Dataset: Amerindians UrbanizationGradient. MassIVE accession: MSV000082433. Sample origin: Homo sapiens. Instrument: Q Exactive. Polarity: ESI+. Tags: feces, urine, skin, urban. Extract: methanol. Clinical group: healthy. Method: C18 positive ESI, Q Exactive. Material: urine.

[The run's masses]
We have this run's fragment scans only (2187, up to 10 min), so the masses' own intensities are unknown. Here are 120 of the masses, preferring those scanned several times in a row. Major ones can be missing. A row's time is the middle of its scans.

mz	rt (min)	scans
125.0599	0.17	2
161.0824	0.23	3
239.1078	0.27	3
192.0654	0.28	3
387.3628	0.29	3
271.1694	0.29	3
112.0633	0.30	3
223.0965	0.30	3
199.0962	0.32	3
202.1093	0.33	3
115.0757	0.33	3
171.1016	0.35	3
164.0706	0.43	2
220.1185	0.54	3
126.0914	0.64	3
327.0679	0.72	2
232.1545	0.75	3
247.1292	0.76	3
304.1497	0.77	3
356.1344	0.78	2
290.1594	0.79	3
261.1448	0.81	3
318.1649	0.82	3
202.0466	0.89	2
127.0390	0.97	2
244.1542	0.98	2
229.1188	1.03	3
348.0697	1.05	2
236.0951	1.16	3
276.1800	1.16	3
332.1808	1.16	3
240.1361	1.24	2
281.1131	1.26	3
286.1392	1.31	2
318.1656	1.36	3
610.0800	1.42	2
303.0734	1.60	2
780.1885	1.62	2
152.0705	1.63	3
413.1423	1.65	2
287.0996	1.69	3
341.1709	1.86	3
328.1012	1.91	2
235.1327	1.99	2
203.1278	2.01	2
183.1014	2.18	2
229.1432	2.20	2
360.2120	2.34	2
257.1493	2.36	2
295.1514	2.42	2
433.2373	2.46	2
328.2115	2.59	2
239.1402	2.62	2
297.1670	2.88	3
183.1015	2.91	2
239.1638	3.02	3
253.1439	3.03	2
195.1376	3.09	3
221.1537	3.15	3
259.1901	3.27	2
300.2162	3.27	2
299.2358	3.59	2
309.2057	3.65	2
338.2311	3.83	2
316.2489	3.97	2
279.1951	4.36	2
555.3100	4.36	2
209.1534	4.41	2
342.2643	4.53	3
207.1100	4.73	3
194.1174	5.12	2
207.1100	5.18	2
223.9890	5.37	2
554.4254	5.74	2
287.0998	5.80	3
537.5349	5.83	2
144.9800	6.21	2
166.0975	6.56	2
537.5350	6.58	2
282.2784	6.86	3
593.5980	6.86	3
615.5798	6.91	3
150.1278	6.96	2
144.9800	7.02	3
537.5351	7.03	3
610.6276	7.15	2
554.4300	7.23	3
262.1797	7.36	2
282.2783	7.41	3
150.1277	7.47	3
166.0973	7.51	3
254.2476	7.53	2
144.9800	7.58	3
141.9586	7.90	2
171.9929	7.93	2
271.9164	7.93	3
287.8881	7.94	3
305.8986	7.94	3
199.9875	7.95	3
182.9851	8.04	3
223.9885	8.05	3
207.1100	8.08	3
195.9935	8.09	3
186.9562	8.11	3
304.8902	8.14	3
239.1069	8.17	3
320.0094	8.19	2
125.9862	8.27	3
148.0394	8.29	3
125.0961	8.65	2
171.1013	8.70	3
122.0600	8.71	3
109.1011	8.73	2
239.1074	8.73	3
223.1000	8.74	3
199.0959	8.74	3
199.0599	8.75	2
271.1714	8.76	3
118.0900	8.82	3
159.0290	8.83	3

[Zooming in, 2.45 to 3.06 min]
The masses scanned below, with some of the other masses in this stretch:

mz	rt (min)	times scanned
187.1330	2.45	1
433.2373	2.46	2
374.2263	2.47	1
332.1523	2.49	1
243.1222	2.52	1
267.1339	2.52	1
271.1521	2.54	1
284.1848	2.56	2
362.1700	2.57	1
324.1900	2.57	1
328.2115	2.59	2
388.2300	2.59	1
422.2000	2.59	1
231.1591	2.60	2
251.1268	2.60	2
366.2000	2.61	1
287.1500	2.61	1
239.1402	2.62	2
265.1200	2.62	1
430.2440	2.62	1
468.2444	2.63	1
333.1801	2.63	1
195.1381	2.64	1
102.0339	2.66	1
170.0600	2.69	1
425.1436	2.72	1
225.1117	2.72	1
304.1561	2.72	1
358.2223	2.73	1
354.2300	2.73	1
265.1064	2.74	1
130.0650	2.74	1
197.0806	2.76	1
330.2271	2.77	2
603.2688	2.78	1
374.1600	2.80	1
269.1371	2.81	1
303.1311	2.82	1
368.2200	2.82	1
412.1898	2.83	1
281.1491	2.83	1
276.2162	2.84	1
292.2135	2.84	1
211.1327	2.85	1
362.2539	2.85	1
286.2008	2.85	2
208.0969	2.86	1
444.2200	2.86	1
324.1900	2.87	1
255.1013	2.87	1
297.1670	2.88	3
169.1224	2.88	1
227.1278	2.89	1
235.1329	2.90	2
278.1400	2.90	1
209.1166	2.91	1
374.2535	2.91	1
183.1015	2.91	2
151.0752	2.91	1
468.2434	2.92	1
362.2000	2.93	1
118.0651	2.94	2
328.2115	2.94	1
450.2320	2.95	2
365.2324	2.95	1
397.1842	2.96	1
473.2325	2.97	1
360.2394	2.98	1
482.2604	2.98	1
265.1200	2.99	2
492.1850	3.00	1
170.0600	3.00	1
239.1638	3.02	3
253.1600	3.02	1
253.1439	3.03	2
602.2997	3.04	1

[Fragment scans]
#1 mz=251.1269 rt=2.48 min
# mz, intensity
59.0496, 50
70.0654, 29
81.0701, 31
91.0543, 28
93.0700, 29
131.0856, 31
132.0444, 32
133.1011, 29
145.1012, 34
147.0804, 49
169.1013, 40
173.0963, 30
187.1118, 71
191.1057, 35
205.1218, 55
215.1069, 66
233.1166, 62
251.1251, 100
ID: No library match. Formula: undetermined. Neutral losses: H2O to 233.1166, 2 H2O to 215.1069, CH2O2 to 205.1218, CH2O2 + H2O to 187.1118. By mass alone: 145.1012 C11H13+, 133.1011 C10H13+, 131.0856 C10H11+, 93.0700 C7H9+, 91.0543 C7H7+, 81.0701 C6H9+, 70.0654 C4H8N+, 59.0496 C3H7O+.

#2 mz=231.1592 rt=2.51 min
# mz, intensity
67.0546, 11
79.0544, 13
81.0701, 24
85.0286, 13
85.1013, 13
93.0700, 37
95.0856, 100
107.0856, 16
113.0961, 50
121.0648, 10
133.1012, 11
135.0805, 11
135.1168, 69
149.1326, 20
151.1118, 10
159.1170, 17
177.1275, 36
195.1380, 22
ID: Ion C12H23O4+, likely [M+H]+ of C12H22O4; structure open.
Peak formulas, by exact mass: 67.0546 = C5H7+; 79.0544 = C6H7+; 81.0701 = C6H9+; 85.0286 = C4H5O2+; 85.1013 = C6H13+; 93.0700 = C7H9+; 95.0856 = C7H11+; 107.0856 = C8H11+; 113.0961 = C7H13O+; 121.0648 = C8H9O+; 133.1012 = C10H13+; 135.0805 = C9H11O+; 135.1168 = C10H15+; 149.1326 = C11H17+; 151.1118 = C10H15O+; 159.1170 = C12H15+; 177.1275 = C12H17O+; 195.1380 = C12H19O2+

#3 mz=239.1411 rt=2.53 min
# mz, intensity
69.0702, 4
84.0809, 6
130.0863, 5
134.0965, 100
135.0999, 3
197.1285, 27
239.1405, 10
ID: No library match. Formula: undetermined. By mass alone: 84.0809 C5H10N+.

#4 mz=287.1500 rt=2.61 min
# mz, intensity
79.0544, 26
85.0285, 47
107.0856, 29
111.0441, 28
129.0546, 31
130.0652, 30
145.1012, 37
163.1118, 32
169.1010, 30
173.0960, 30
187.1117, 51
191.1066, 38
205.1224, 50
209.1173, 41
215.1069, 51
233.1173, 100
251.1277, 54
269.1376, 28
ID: Ion C14H23O6+, likely [M+H]+ of C14H22O6; structure open.
Peak formulas, by exact mass: 79.0544 = C6H7+; 85.0285 = C4H5O2+; 107.0856 = C8H11+; 111.0441 = C6H7O2+; 129.0546 = C6H9O3+; 145.1012 = C11H13+; 163.1118 = C11H15O+; 169.1010 = C13H13+; 173.0960 = C12H13O+; 187.1117 = C13H15O+; 191.1066 = C12H15O2+; 205.1224 = C13H17O2+; 209.1173 = C12H17O3+; 215.1069 = C14H15O2+; 233.1173 = C14H17O3+; 251.1277 = C14H19O4+; 269.1376 = C14H21O5+

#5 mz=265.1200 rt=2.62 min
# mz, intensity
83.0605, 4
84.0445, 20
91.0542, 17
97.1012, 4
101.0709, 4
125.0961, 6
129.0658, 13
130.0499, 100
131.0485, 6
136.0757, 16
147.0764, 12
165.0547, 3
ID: Phenylacetylglutamine, NC(=O)CCC(NC(=O)Cc1ccccc1)C(=O)O; C13H16N2O4, [M+H]+. No standard was run. Likely class: Carboxylic acids and derivatives.
Chance of each structure for C13H16N2O4 [M+H]+: Phenylacetylglutamine, NC(=O)CCC(NC(=O)Cc1ccccc1)C(=O)O, p=0.95; not listed, p=0.05
Peak formulas, by exact mass: 83.0605 = C4H7N2+; 84.0445 = C4H6NO+; 91.0542 = C7H7+ benzyl/tropylium; 97.1012 = C7H13+; 125.0961 = C8H13O+; 129.0658 = C5H9N2O2+; 130.0499 = C5H8NO3+ from *C(CCC(N)=O)C(=O)O; 131.0485 = C9H7O+; 136.0757 = C8H10NO+ from *NC(=O)Cc1ccccc1; 147.0764 = C5H11N2O3+ from *NC(CCC(N)=O)C(=O)O

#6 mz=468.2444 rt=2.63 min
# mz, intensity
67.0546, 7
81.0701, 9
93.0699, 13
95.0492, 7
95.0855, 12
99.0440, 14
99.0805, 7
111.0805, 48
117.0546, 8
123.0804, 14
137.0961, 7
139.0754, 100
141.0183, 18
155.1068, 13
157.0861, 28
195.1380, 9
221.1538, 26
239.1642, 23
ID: Ion C20H38NO11+, likely [M+NH4]+ of C20H34O11; structure open.
Peak formulas, by exact mass: 67.0546 = C5H7+; 81.0701 = C6H9+; 93.0699 = C7H9+; 95.0492 = C6H7O+; 95.0855 = C7H11+; 99.0440 = C5H7O2+; 99.0805 = C6H11O+; 111.0805 = C7H11O+; 117.0546 = C5H9O3+; 123.0804 = C8H11O+; 137.0961 = C9H13O+; 139.0754 = C8H11O2+; 141.0183 = C6H5O4+; 155.1068 = C9H15O2+; 157.0861 = C8H13O3+; 195.1380 = C12H19O2+; 221.1538 = C14H21O2+; 239.1642 = C14H23O3+

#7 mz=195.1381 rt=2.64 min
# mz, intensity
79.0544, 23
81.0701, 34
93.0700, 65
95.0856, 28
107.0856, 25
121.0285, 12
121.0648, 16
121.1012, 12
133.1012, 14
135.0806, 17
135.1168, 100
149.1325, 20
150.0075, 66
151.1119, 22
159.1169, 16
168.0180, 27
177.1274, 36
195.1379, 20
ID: Appears at about the same time as scan 2, and the two masses fit one molecule, C12H22O4, as [M+H]+ there and [M+H-2H2O]+ here. That would make the ion C12H19O2+.
Peak formulas, by exact mass: 79.0544 = C6H7+; 81.0701 = C6H9+; 93.0700 = C7H9+; 95.0856 = C7H11+; 107.0856 = C8H11+; 121.0648 = C8H9O+; 121.1012 = C9H13+; 133.1012 = C10H13+; 135.0806 = C9H11O+; 135.1168 = C10H15+; 149.1325 = C11H17+; 151.1119 = C10H15O+; 159.1169 = C12H15+; 177.1274 = C12H17O+; 195.1379 = C12H19O2+ precursor

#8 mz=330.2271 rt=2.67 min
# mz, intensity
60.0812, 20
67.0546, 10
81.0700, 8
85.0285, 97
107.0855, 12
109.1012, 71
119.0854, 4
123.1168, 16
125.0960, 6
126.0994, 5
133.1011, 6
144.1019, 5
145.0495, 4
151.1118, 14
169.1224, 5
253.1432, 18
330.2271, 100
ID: Lipid: CAR 10:1;O (C17H31NO5, [M+H]+).
Peak formulas, by exact mass: 60.0812 = C3H10N+; 67.0546 = C5H7+; 81.0700 = C6H9+; 85.0285 = C4H5O2+; 107.0855 = C8H11+; 109.1012 = C8H13+; 119.0854 = C9H11+; 123.1168 = C9H15+; 125.0960 = C8H13O+; 133.1011 = C10H13+; 144.1019 = C7H14NO2+; 145.0495 = C6H9O4+; 151.1118 = C10H15O+; 169.1224 = C10H17O2+; 253.1432 = C14H21O4+; 330.2271 = C17H32NO5+ precursor

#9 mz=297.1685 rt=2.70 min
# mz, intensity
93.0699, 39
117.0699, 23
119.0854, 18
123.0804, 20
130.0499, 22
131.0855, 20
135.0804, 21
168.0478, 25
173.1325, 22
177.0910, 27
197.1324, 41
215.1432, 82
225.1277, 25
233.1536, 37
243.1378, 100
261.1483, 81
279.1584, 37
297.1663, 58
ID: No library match. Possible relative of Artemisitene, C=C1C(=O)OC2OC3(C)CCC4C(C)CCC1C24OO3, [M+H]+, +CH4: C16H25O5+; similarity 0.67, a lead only. Candidate ion formulas, none certain: C16H25O5+, score 0.88. Under C16H25O5+: peaks explained: 279.1584 C16H23O4+, 261.1483 C16H21O3+, 243.1378 C16H19O2+, 233.1536 C15H21O2+, 225.1277 C16H17O+, 215.1432 C15H19O+, 197.1324 C15H17+, 177.0910 C11H13O2+, 173.1325 C13H17+, 135.0804 C9H11O+, 131.0855 C10H11+, 123.0804 C8H11O+, 119.0854 C9H11+, 117.0699 C9H9+, 93.0699 C7H9+. Neutral losses: H2O to 279.1584, 2 H2O to 261.1483, 3 H2O to 243.1378, CH2O2 + H2O to 233.1536.

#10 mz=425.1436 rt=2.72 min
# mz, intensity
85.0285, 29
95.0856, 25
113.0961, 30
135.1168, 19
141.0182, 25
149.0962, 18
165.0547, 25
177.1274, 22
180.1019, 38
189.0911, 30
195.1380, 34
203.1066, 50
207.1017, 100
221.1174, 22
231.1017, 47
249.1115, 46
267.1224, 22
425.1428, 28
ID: Ion formula C20H25O10+; adduct and structure open.
Peak formulas, by exact mass: 85.0285 = C4H5O2+; 95.0856 = C7H11+; 113.0961 = C7H13O+; 135.1168 = C10H15+; 141.0182 = C6H5O4+; 149.0962 = C10H13O+; 165.0547 = C9H9O3+; 177.1274 = C12H17O+; 189.0911 = C12H13O2+; 195.1380 = C12H19O2+; 203.1066 = C13H15O2+; 207.1017 = C12H15O3+; 221.1174 = C13H17O3+; 231.1017 = C14H15O3+; 249.1115 = C14H17O4+; 267.1224 = C14H19O5+; 425.1428 = C20H25O10+ precursor

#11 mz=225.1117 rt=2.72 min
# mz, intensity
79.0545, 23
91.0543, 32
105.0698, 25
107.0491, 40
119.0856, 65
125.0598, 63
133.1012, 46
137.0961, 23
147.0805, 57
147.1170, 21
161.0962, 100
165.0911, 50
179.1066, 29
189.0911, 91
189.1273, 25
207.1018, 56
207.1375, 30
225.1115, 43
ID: Ion formula C12H17O4+; adduct and structure open.
Peak formulas, by exact mass: 79.0545 = C6H7+; 91.0543 = C7H7+; 105.0698 = C8H9+; 107.0491 = C7H7O+; 119.0856 = C9H11+; 125.0598 = C7H9O2+; 133.1012 = C10H13+; 137.0961 = C9H13O+; 147.0805 = C10H11O+; 147.1170 = C11H15+; 161.0962 = C11H13O+; 165.0911 = C10H13O2+; 179.1066 = C11H15O2+; 189.0911 = C12H13O2+; 207.1018 = C12H15O3+; 225.1115 = C12H17O4+ precursor

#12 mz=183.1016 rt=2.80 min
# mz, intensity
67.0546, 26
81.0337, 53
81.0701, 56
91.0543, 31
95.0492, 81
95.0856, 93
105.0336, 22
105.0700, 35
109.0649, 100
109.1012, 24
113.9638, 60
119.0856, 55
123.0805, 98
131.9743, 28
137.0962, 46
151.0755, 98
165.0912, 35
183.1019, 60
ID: Ion formula C10H15O3+; adduct and structure open.
Peak formulas, by exact mass: 67.0546 = C5H7+; 81.0337 = C5H5O+; 81.0701 = C6H9+; 91.0543 = C7H7+; 95.0492 = C6H7O+; 95.0856 = C7H11+; 105.0336 = C7H5O+; 105.0700 = C8H9+; 109.0649 = C7H9O+; 109.1012 = C8H13+; 119.0856 = C9H11+; 123.0805 = C8H11O+; 137.0962 = C9H13O+; 151.0755 = C9H11O2+; 165.0912 = C10H13O2+; 183.1019 = C10H15O3+ precursor

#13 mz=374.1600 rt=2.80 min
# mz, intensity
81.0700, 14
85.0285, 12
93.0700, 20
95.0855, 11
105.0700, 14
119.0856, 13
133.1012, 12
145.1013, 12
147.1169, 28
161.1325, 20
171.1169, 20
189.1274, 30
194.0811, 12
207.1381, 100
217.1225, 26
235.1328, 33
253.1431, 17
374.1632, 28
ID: Best ion formula, uncertain: C20H24NO6+. This ion alone may not settle the call.
Peak formulas, by exact mass: 81.0700 = C6H9+; 85.0285 = C4H5O2+; 93.0700 = C7H9+; 95.0855 = C7H11+; 105.0700 = C8H9+; 119.0856 = C9H11+; 133.1012 = C10H13+; 145.1013 = C11H13+; 147.1169 = C11H15+; 161.1325 = C12H17+; 171.1169 = C13H15+; 189.1274 = C13H17O+; 194.0811 = C10H12NO3+; 207.1381 = C13H19O2+; 217.1225 = C14H17O2+; 235.1328 = C14H19O3+; 253.1431 = C14H21O4+; 374.1632 = C20H24NO6+ precursor

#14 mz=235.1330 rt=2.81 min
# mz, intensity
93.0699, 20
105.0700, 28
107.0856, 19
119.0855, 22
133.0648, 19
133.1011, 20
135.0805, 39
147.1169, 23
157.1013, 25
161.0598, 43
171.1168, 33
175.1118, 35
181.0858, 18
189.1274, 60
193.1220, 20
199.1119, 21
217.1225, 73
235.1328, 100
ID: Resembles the [M+H]+ spectrum of Terrecyclic Acid (C=C1C(=O)CC2C3CCC(C(=O)O)C12CC3(C)C, m/z 249.1485); the precursor differs by -CH2. Likely C14H18O3, observed as [M+H]+. Most simply one CH2 fewer (demethylated form or lower homolog), position undetermined. The scaffold is a hypothesis.
Peak formulas, by exact mass: 93.0699 = C7H9+; 105.0700 = C8H9+; 107.0856 = C8H11+; 119.0855 = C9H11+; 133.0648 = C9H9O+; 133.1011 = C10H13+; 147.1169 = C11H15+; 157.1013 = C12H13+; 161.0598 = C10H9O2+; 171.1168 = C13H15+; 175.1118 = C12H15O+; 189.1274 = C13H17O+; 193.1220 = C12H17O2+; 199.1119 = C14H15O+; 217.1225 = C14H17O2+; 235.1328 = C14H19O3+ precursor

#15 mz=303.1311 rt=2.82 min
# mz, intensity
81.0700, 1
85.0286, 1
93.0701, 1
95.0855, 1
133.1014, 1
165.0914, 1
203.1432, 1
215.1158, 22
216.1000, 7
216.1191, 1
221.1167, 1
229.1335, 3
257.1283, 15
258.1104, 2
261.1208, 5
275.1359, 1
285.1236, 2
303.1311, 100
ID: Ion formula C14H20N2NaO4+; adduct and structure open. Likely class: Carboxylic acids and derivatives. This ion alone may not settle the call.
Peak formulas, by exact mass: 81.0700 = C6H9+; 85.0286 = C4H5O2+; 93.0701 = C7H9+; 95.0855 = C7H11+; 165.0914 = C10H13O2+; 215.1158 = C11H16N2NaO+; 216.1000 = C11H15NNaO2+; 221.1167 = C13H17O3+; 229.1335 = C14H17N2O+; 258.1104 = C13H17NNaO3+; 261.1208 = C12H18N2NaO3+; 275.1359 = C13H20N2NaO3+; 303.1311 = C14H20N2NaO4+ precursor

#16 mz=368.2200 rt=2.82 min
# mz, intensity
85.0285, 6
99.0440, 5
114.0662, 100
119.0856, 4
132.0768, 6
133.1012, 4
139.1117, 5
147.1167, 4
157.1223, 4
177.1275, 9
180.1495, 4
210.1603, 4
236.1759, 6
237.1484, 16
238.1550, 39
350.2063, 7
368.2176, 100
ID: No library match. Formula: undetermined. By mass alone: 114.0662 C4H8N3O+, 85.0285 C4H5O2+.

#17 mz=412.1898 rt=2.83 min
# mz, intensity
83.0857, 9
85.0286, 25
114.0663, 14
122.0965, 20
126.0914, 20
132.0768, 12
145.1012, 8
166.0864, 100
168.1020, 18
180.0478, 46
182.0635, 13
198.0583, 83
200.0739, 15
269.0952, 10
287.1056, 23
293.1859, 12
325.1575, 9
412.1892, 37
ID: Ion formula C19H30N3O5S+; adduct and structure open.
Peak formulas, by exact mass: 83.0857 = C6H11+; 85.0286 = C4H5O2+; 114.0663 = C4H8N3O+; 122.0965 = C8H12N+; 126.0914 = C7H12NO+; 132.0768 = C4H10N3O2+; 145.1012 = C11H13+; 166.0864 = C9H12NO2+; 168.1020 = C9H14NO2+; 180.0478 = C9H10NOS+; 182.0635 = C9H12NOS+; 198.0583 = C9H12NO2S+; 200.0739 = C9H14NO2S+; 269.0952 = C12H17N2O3S+; 287.1056 = C12H19N2O4S+; 293.1859 = C16H25N2O3+; 325.1575 = C16H25N2O3S+; 412.1892 = C19H30N3O5S+ precursor

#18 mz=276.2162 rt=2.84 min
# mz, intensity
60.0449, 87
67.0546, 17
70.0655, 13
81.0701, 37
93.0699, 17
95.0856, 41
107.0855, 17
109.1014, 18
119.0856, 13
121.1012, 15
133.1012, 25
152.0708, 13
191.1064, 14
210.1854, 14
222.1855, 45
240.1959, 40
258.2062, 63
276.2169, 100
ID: Ion C14H30NO4+, likely [M+H]+ of C14H29NO4; structure open.
Peak formulas, by exact mass: 60.0449 = C2H6NO+; 67.0546 = C5H7+; 70.0655 = C4H8N+; 81.0701 = C6H9+; 93.0699 = C7H9+; 95.0856 = C7H11+; 107.0855 = C8H11+; 109.1014 = C8H13+; 119.0856 = C9H11+; 121.1012 = C9H13+; 133.1012 = C10H13+; 210.1854 = C13H24NO+; 222.1855 = C14H24NO+; 240.1959 = C14H26NO2+; 258.2062 = C14H28NO3+; 276.2169 = C14H30NO4+ precursor

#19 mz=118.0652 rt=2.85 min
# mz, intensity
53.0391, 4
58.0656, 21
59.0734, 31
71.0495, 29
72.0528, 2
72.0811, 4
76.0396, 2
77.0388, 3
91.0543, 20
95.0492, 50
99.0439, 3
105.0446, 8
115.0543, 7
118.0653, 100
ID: Ion formula C8H8N+; adduct and structure open.

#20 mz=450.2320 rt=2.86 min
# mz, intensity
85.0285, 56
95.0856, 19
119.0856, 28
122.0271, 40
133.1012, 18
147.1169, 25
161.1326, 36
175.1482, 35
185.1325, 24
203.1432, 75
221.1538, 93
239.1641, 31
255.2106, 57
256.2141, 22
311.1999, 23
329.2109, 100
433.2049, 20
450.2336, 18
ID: Best ion formula, uncertain: C20H36NO10+. A better scan would help confirm this.
Peak formulas, by exact mass: 85.0285 = C4H5O2+; 95.0856 = C7H11+; 119.0856 = C9H11+; 133.1012 = C10H13+; 147.1169 = C11H15+; 161.1326 = C12H17+; 175.1482 = C13H19+; 185.1325 = C14H17+; 203.1432 = C14H19O+; 221.1538 = C14H21O2+; 239.1641 = C14H23O3+; 255.2106 = C19H27+; 433.2049 = C20H33O10+; 450.2336 = C20H36NO10+ precursor

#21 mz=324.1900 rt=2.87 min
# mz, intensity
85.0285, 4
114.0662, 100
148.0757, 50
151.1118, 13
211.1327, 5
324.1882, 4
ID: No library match. Candidate ion formulas, none certain: C16H26N3O4+, score 0.19. By mass alone: 151.1118 C10H15O+, 114.0662 C4H8N3O+.

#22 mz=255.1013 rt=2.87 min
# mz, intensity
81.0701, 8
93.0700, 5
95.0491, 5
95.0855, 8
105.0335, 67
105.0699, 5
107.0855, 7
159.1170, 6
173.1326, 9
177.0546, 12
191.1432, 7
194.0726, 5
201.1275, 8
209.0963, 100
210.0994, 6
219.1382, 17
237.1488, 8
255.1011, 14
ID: Ion formula C16H15O3+; adduct and structure open. Likely class: Benzene and substituted derivatives. Possibly formed in the source.
Peak formulas, by exact mass: 81.0701 = C6H9+; 93.0700 = C7H9+; 95.0491 = C6H7O+; 105.0335 = C7H5O+; 105.0699 = C8H9+; 107.0855 = C8H11+; 177.0546 = C10H9O3+; 209.0963 = C15H13O+; 255.1011 = C16H15O3+ precursor

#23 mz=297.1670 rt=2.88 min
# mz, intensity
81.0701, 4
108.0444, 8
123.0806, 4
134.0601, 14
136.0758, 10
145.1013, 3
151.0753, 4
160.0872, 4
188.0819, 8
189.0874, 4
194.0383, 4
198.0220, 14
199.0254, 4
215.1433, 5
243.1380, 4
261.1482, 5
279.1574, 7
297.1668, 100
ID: Ion formula C14H26NaO5+; adduct and structure open. This ion alone may not settle the call.

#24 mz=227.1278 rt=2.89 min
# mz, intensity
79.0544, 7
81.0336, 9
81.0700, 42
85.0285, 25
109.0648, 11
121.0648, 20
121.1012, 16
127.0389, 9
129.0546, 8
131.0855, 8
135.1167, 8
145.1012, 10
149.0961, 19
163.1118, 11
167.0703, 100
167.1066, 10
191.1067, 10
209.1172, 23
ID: Ion formula C12H19O4+; adduct and structure open.
Peak formulas, by exact mass: 79.0544 = C6H7+; 81.0336 = C5H5O+; 81.0700 = C6H9+; 85.0285 = C4H5O2+; 109.0648 = C7H9O+; 121.0648 = C8H9O+; 121.1012 = C9H13+; 127.0389 = C6H7O3+; 129.0546 = C6H9O3+; 131.0855 = C10H11+; 135.1167 = C10H15+; 145.1012 = C11H13+; 149.0961 = C10H13O+; 163.1118 = C11H15O+; 167.0703 = C9H11O3+; 167.1066 = C10H15O2+; 191.1067 = C12H15O2+; 209.1172 = C12H17O3+

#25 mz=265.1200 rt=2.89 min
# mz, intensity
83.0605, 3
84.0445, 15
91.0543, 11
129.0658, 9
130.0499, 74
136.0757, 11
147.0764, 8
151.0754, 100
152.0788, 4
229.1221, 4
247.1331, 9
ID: Phenylacetylglutamine, NC(=O)CCC(NC(=O)Cc1ccccc1)C(=O)O; C13H16N2O4, [M+H]+. No standard was run. Likely class: Carboxylic acids and derivatives.
Chance of each structure for C13H16N2O4 [M+H]+: Phenylacetylglutamine, NC(=O)CCC(NC(=O)Cc1ccccc1)C(=O)O, p=0.91; not listed, p=0.09
Peak formulas, by exact mass: 84.0445 = C4H6NO+; 91.0543 = C7H7+ benzyl/tropylium; 129.0658 = C5H9N2O2+; 130.0499 = C5H8NO3+ from *C(CCC(N)=O)C(=O)O; 136.0757 = C8H10NO+ from *NC(=O)Cc1ccccc1; 147.0764 = C5H11N2O3+ from *NC(CCC(N)=O)C(=O)O; 151.0754 = C9H11O2+

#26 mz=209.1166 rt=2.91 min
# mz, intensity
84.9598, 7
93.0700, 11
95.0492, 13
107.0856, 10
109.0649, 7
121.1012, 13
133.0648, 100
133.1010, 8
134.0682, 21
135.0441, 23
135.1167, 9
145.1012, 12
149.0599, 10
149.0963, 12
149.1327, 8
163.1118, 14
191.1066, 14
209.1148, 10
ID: Ion formula C12H17O3+; adduct and structure open.
Peak formulas, by exact mass: 93.0700 = C7H9+; 95.0492 = C6H7O+; 107.0856 = C8H11+; 109.0649 = C7H9O+; 121.1012 = C9H13+; 133.0648 = C9H9O+; 133.1010 = C10H13+; 135.0441 = C8H7O2+; 135.1167 = C10H15+; 145.1012 = C11H13+; 149.0599 = C9H9O2+; 149.0963 = C10H13O+; 163.1118 = C11H15O+; 191.1066 = C12H15O2+

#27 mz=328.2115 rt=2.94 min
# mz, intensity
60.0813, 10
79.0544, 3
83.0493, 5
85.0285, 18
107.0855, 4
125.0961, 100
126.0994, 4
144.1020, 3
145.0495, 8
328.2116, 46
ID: Best ion formula, uncertain: C17H30NO5+.
Peak formulas, by exact mass: 60.0813 = C3H10N+; 83.0493 = C5H7O+; 85.0285 = C4H5O2+; 125.0961 = C8H13O+; 145.0495 = C6H9O4+; 328.2116 = C17H30NO5+ precursor

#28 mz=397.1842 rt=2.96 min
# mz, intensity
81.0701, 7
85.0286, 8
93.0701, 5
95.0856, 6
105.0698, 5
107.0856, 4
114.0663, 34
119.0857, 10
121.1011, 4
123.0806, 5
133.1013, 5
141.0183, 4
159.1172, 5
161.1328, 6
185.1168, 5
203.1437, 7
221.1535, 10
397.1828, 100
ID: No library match. Formula: undetermined. Neutral losses: C6H8O6 to 221.1535. By mass alone: 161.1328 C12H17+, 159.1172 C12H15+, 133.1013 C10H13+, 123.0806 C8H11O+, 121.1011 C9H13+, 119.0857 C9H11+, 107.0856 C8H11+, 105.0698 C8H9+, 95.0856 C7H11+, 93.0701 C7H9+, 85.0286 C4H5O2+, 81.0701 C6H9+.

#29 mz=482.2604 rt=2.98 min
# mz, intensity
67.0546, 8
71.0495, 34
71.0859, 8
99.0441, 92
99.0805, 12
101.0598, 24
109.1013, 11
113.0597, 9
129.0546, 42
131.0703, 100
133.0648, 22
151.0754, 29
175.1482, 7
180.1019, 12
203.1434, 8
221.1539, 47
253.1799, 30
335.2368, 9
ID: Ion C21H40NO11+, likely [M+NH4]+ of C21H36O11; structure open. A better scan would help confirm this.
Peak formulas, by exact mass: 67.0546 = C5H7+; 71.0495 = C4H7O+; 71.0859 = C5H11+; 99.0441 = C5H7O2+; 99.0805 = C6H11O+; 101.0598 = C5H9O2+; 109.1013 = C8H13+; 113.0597 = C6H9O2+; 129.0546 = C6H9O3+; 131.0703 = C6H11O3+; 133.0648 = C9H9O+; 151.0754 = C9H11O2+; 175.1482 = C13H19+; 180.1019 = C10H14NO2+; 203.1434 = C14H19O+; 221.1539 = C14H21O2+; 253.1799 = C15H25O3+

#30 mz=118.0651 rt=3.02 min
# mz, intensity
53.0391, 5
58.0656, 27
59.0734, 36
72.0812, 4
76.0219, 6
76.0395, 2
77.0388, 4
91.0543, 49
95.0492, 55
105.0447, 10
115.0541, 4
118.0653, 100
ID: Ion formula C8H8N+; adduct and structure open.

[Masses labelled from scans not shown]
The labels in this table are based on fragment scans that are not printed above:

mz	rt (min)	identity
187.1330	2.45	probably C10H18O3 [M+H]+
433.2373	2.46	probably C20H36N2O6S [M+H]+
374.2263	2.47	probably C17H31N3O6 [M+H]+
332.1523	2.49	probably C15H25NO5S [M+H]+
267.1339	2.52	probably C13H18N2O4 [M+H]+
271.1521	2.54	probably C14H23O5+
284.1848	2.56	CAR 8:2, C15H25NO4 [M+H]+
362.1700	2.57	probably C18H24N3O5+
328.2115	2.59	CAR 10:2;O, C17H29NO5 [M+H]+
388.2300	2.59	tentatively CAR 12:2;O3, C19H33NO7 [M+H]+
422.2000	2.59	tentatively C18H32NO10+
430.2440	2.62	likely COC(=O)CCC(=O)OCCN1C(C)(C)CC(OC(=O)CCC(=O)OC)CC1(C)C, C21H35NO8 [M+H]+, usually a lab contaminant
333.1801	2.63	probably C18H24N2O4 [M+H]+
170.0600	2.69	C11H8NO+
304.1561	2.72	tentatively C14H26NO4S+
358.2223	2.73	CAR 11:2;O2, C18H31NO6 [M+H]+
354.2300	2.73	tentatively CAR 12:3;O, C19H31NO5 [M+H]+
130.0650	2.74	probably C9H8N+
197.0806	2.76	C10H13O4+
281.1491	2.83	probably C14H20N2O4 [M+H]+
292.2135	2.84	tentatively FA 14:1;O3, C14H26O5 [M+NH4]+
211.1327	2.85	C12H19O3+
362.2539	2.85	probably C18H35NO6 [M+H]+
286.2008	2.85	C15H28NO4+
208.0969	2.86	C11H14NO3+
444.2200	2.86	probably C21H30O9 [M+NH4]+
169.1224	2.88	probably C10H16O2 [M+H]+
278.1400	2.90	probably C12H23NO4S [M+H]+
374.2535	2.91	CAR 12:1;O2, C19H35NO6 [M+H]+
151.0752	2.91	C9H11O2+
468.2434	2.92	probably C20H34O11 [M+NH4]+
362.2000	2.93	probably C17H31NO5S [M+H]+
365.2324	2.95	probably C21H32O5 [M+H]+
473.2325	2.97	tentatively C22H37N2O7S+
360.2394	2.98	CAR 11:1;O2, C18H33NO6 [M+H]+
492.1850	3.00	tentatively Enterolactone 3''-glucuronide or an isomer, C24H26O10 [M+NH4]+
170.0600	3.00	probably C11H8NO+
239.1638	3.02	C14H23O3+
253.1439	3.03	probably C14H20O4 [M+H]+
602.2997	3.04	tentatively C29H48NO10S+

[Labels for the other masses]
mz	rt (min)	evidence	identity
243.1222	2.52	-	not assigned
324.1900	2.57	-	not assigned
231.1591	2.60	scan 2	probably C12H22O4 [M+H]+
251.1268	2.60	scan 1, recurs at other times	not assigned (perhaps background, or a peak's tail)
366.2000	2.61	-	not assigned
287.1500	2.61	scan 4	probably C14H22O6 [M+H]+
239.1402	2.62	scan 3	not assigned
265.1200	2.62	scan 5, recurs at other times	Phenylacetylglutamine, C13H16N2O4 [M+H]+ (perhaps background, or a peak's tail)
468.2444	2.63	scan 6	probably C20H34O11 [M+NH4]+
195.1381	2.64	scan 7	C12H19O2+
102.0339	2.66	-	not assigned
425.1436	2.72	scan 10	C20H25O10+
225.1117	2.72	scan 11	C12H17O4+
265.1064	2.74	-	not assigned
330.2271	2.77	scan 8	CAR 10:1;O, C17H31NO5 [M+H]+
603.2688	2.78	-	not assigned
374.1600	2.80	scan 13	tentatively C20H24NO6+
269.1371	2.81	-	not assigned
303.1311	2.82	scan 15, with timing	probably [M+Na]+ of the molecule that gives 281.1491 (C14H20N2O4)
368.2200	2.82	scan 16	not assigned
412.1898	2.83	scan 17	C19H30N3O5S+
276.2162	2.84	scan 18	probably C14H29NO4 [M+H]+
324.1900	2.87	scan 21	not assigned
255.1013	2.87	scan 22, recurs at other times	C16H15O3+ (perhaps background, or a peak's tail)
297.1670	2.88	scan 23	probably C14H26NaO5+
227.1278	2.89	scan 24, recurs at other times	C12H19O4+ (perhaps background, or a peak's tail)
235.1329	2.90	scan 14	probably C14H18O3 [M+H]+
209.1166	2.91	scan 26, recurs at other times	C12H17O3+ (perhaps background, or a peak's tail)
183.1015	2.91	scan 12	C10H15O3+
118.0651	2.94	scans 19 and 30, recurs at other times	probably C8H8N+ (perhaps background, or a peak's tail)
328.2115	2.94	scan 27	tentatively C17H30NO5+
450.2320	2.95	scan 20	tentatively C20H36NO10+
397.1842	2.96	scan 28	not assigned
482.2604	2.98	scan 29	probably C21H36O11 [M+NH4]+
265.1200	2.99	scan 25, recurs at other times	Phenylacetylglutamine, C13H16N2O4 [M+H]+ (perhaps background, or a peak's tail)
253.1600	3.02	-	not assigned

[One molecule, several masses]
- At 2.83 min, 2 masses probably come from one molecule, C14H20N2O4: 281.1491 [M+H]+ and 303.1311 [M+Na]+.